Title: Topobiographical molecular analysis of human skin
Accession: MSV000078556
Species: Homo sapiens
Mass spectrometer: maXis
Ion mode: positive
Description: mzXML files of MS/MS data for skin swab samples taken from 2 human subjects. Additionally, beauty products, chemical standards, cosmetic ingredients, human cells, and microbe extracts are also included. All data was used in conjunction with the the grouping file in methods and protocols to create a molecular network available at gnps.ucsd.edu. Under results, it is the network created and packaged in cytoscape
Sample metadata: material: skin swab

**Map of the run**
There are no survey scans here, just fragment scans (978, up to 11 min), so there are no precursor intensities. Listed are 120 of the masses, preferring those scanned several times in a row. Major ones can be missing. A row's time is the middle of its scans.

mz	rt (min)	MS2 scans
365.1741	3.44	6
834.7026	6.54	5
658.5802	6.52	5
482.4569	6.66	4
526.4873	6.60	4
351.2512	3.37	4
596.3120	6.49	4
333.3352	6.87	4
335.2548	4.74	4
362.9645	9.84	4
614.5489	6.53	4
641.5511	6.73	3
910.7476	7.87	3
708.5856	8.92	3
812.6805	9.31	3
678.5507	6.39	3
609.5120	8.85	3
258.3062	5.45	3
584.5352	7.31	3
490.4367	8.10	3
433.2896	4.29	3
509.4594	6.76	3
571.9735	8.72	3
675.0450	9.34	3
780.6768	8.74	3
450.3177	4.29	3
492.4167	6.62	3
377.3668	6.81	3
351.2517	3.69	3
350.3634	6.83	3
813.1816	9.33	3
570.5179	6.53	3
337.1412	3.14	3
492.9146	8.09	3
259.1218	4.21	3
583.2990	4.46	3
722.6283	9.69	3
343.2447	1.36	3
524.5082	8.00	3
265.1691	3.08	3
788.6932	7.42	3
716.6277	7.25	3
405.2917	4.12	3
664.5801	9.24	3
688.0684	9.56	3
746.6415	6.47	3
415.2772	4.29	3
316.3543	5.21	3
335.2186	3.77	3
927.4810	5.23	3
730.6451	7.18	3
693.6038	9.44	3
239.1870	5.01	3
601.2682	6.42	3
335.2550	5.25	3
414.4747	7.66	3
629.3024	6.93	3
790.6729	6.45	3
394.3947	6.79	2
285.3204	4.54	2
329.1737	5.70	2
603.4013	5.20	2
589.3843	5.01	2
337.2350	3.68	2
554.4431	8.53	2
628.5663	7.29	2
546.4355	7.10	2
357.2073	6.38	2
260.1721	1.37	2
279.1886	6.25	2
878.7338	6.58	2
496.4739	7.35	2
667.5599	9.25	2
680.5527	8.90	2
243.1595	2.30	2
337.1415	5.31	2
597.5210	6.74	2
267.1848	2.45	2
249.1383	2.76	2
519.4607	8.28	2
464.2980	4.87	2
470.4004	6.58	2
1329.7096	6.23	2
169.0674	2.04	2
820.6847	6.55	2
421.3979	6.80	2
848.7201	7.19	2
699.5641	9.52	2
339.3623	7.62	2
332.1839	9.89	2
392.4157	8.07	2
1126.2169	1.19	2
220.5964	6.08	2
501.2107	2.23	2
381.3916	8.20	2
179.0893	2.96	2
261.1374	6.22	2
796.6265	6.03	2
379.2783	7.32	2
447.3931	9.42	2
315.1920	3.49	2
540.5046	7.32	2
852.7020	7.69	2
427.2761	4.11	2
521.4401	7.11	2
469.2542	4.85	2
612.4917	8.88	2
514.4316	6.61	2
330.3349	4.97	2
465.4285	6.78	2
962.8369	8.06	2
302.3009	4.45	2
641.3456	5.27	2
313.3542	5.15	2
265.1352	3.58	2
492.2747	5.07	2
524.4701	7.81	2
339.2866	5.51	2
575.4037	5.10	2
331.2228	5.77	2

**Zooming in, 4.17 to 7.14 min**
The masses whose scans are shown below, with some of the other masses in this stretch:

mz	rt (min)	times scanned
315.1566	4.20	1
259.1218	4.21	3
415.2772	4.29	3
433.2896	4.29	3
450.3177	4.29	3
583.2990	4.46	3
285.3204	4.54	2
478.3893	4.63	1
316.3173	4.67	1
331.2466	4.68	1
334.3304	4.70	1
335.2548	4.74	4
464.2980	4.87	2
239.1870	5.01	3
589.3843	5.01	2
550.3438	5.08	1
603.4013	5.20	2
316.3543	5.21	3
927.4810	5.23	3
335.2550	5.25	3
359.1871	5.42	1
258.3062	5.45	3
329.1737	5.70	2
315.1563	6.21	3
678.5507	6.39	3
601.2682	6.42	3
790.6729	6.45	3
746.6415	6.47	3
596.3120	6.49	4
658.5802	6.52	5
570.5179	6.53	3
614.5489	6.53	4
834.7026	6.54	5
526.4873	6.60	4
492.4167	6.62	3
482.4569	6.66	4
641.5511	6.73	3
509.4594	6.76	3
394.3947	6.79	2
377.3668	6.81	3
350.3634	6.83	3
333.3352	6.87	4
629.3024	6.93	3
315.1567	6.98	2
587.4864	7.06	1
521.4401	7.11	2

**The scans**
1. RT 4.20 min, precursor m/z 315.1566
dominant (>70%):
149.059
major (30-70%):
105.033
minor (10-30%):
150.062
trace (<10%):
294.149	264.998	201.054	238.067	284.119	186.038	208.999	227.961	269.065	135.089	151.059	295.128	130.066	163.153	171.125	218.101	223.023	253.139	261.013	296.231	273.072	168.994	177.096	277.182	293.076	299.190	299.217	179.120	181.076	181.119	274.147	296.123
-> [M+H]+ of C19H22O4; a weak lead is Platyphyllonol, O=C(CCc1ccc(O)cc1)CC(O)CCc1ccc(O)cc1 or something close to it. A better scan would help confirm this. Estimated probability 0.70.
Candidates for C19H22O4 [M+H]+, with the chance of each:
Platyphyllonol, O=C(CCc1ccc(O)cc1)CC(O)CCc1ccc(O)cc1, p=0.30
something else, p=0.70
Assigned peaks:
105.033 C7H5O+
149.059 C9H9O2+
201.054 C12H9O3+

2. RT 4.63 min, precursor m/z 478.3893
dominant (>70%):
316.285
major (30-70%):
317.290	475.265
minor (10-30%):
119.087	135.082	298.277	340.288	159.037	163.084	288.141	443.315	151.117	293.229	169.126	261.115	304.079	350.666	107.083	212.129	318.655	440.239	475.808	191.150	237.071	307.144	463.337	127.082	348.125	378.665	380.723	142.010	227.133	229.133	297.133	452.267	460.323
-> Ion formula probably C29H52NO4+.

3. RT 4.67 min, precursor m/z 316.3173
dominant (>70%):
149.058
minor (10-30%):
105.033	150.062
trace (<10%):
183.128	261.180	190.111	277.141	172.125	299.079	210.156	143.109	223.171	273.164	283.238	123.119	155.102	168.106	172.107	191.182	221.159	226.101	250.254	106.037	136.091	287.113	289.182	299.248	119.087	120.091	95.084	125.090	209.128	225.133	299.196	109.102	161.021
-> Ion formula probably C19H42NO2+. A better scan would help confirm this.

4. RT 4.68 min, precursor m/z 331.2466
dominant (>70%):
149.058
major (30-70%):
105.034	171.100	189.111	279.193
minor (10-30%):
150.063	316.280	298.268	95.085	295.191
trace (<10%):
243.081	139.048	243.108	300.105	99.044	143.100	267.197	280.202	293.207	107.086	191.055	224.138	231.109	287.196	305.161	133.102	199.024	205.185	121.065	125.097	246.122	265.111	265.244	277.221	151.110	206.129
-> Tentatively 9-(9-hydroxynonoxy)-9-oxononanoic acid, O=C(O)CCCCCCCC(=O)OCCCCCCCCCO (C18H34O5, [M+H]+). A better scan would help confirm this. Estimated probability 0.55.
Candidates for C18H34O5 [M+H]+, with the chance of each:
9-(9-hydroxynonoxy)-9-oxononanoic acid, O=C(O)CCCCCCCC(=O)OCCCCCCCCCO, p=0.55
something else, p=0.45
Assigned peaks:
95.085 C7H11+
99.044 C5H7O2+
105.034 C7H5O+
107.086 C8H11+
121.065 C8H9O+
133.102 C10H13+
149.058 C9H9O2+
151.110 C10H15O+
171.100 C9H15O3+
189.111 C9H17O4+
267.197 C16H27O3+
279.193 C17H27O3+

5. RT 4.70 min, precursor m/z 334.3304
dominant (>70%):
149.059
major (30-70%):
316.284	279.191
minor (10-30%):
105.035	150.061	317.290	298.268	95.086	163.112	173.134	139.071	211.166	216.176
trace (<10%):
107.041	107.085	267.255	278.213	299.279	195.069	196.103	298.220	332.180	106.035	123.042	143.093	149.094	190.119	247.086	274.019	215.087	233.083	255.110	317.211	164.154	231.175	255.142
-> Ion formula probably C19H44NO3+. This ion alone may not settle the call.

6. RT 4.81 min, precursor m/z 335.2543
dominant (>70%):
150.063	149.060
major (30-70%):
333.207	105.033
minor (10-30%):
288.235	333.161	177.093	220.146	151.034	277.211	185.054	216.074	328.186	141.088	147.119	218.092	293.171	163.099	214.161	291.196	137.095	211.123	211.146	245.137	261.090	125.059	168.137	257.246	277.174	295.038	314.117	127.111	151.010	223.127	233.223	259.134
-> Ion formula probably C19H36NaO3+. This ion alone may not settle the call.

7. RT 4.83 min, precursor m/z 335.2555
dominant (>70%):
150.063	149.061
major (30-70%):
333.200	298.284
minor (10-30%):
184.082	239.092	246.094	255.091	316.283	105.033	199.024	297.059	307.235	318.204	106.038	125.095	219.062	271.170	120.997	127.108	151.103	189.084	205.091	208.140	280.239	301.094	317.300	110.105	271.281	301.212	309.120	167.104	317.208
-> Ion formula probably C19H36NaO3+. This ion alone may not settle the call.

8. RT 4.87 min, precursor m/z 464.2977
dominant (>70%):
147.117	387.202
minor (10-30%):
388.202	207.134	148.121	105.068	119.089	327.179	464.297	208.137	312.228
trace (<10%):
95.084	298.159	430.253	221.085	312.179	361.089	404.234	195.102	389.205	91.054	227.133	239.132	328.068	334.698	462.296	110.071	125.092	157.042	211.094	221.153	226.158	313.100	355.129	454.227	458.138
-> Ion formula probably C26H42NO6+. The call may need more than this one scan. Estimated probability 0.57.
Assigned peaks:
91.054 C7H7+
95.084 C7H11+
105.068 C8H9+
147.117 C11H15+
195.102 C11H15O3+
207.134 C13H19O2+
211.094 C11H15O4+
221.153 C14H21O2+
226.158 C16H20N+
312.179 C16H26NO5+
327.179 C17H27O6+
430.253 C25H36NO5+
464.297 precursor

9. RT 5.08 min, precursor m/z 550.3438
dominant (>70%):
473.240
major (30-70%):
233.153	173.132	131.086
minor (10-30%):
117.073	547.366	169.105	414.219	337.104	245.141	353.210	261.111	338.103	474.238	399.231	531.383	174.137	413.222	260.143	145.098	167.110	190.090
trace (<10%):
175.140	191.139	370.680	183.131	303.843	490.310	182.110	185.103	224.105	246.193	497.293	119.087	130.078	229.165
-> Ion formula probably C23H52NO13+. The call may need more than this one scan.

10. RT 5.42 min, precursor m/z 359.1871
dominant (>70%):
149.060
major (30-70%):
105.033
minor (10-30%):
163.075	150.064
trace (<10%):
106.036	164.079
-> Ion formula probably C21H27O5+. A better scan would help confirm this. Estimated probability 0.87.
Assigned peaks:
105.033 C7H5O+
149.060 C9H9O2+
163.075 C10H11O2+

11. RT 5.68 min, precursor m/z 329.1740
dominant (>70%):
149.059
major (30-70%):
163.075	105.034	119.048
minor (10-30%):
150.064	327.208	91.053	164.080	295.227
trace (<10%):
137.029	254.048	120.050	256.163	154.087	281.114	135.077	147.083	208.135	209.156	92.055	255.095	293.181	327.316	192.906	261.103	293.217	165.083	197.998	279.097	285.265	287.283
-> Ion formula probably C20H25O4+. A better scan would help confirm this. Estimated probability 0.80.
Assigned peaks:
91.053 C7H7+
105.034 C7H5O+
119.048 C8H7O+
149.059 C9H9O2+
163.075 C10H11O2+
281.114 C18H17O3+

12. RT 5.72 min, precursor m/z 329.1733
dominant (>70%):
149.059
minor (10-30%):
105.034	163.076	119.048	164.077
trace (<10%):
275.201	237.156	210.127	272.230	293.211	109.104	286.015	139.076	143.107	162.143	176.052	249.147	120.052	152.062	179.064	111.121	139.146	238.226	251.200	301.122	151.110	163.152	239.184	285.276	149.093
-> Ion formula probably C20H25O4+. A better scan would help confirm this. Estimated probability 0.83.
Assigned peaks:
105.034 C7H5O+
119.048 C8H7O+
139.076 C8H11O2+
139.146 C10H19+
143.107 C8H15O2+
149.059 C9H9O2+
151.110 C10H15O+
163.076 C10H11O2+
249.147 C15H21O3+

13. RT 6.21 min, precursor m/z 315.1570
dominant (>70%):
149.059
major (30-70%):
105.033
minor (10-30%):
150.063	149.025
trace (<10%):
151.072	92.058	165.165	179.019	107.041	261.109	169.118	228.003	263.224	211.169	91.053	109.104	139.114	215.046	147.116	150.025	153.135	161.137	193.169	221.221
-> Ion formula probably C17H24NaO4+. Estimated probability 0.54.
Candidates for C17H24O4 [M+Na]+, with the chance of each:
2-octanoyloxyethyl benzoate, CCCCCCCC(=O)OCCOC(=O)c1ccccc1, p=0.19
2-(2-ethylhexanoyloxy)ethyl benzoate, CCCCC(CC)C(=O)OCCOC(=O)c1ccccc1, p=0.05
something else, p=0.76
Assigned peaks:
105.033 C7H5O+
147.116 C11H15+
149.059 C9H9O2+
151.072 C7H12NaO2+
169.118 C8H18NaO2+
211.169 C13H23O2+

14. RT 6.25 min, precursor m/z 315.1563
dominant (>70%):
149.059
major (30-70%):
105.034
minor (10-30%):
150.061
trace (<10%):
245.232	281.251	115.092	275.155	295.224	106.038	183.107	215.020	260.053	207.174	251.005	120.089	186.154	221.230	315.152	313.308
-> Ion formula probably C19H23O4+. A better scan would help confirm this. Estimated probability 0.70.
Assigned peaks:
105.034 C7H5O+
149.059 C9H9O2+

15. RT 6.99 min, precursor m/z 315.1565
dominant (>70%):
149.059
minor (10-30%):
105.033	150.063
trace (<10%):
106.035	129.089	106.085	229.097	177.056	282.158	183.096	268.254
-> Ion formula probably C17H24NaO4+. Estimated probability 0.54.
Candidates for C17H24O4 [M+Na]+, with the chance of each:
2-octanoyloxyethyl benzoate, CCCCCCCC(=O)OCCOC(=O)c1ccccc1, p=0.20
2-(2-ethylhexanoyloxy)ethyl benzoate, CCCCC(CC)C(=O)OCCOC(=O)c1ccccc1, p=0.05
something else, p=0.75
Assigned peaks:
105.033 C7H5O+
129.089 C7H13O2+
149.059 C9H9O2+
183.096 C8H16NaO3+

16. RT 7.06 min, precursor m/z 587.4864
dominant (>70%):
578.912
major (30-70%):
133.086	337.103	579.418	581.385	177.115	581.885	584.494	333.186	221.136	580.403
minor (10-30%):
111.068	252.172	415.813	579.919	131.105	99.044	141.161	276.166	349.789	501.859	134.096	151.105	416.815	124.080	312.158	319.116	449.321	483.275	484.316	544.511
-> Ion formula probably C34H67O7+.

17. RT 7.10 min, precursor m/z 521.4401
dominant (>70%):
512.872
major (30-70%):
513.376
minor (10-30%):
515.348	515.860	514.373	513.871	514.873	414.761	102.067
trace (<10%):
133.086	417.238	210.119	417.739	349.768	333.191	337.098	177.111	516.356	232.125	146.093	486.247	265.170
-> Ion formula probably C29H61O7+.

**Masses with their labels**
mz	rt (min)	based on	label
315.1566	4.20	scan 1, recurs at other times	tentatively Platyphyllonol or an isomer, C19H22O4 [M+H]+ (perhaps background, or a peak's tail)
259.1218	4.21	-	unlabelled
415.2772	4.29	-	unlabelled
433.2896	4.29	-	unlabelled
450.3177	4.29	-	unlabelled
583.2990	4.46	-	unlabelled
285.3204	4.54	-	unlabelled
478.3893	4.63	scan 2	tentatively C29H52NO4+
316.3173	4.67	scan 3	tentatively C19H42NO2+
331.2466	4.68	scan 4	tentatively 9-(9-hydroxynonoxy)-9-oxononanoic acid, C18H34O5 [M+H]+
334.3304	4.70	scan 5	tentatively C19H44NO3+
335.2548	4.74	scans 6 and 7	tentatively C19H36NaO3+
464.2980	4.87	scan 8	tentatively C26H42NO6+
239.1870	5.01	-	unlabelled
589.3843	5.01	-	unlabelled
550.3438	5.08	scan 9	tentatively C23H52NO13+
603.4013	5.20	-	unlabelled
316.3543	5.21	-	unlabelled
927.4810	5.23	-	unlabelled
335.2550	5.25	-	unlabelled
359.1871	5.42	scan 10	tentatively C21H27O5+
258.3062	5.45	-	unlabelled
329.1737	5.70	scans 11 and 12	tentatively C20H25O4+
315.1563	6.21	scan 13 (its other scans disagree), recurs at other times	tentatively C17H24NaO4+ (perhaps background, or a peak's tail)
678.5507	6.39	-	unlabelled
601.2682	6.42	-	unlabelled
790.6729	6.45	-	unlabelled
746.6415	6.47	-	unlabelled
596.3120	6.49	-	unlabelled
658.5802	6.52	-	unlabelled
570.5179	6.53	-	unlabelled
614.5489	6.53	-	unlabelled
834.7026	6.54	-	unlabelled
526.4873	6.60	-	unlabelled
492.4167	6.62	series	probably a PEG-type polymer or detergent, in a series 44.026 Da apart in neutral mass
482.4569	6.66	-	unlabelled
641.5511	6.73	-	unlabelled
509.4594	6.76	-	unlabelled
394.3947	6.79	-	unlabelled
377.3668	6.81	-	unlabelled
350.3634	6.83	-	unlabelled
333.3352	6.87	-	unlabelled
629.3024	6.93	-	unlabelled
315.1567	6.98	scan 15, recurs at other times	tentatively C17H24NaO4+ (perhaps background, or a peak's tail)
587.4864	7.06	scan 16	tentatively C34H67O7+, in a PEG-type series, so probably a contaminant
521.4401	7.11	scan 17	tentatively C29H61O7+, in a PEG-type series, so probably a contaminant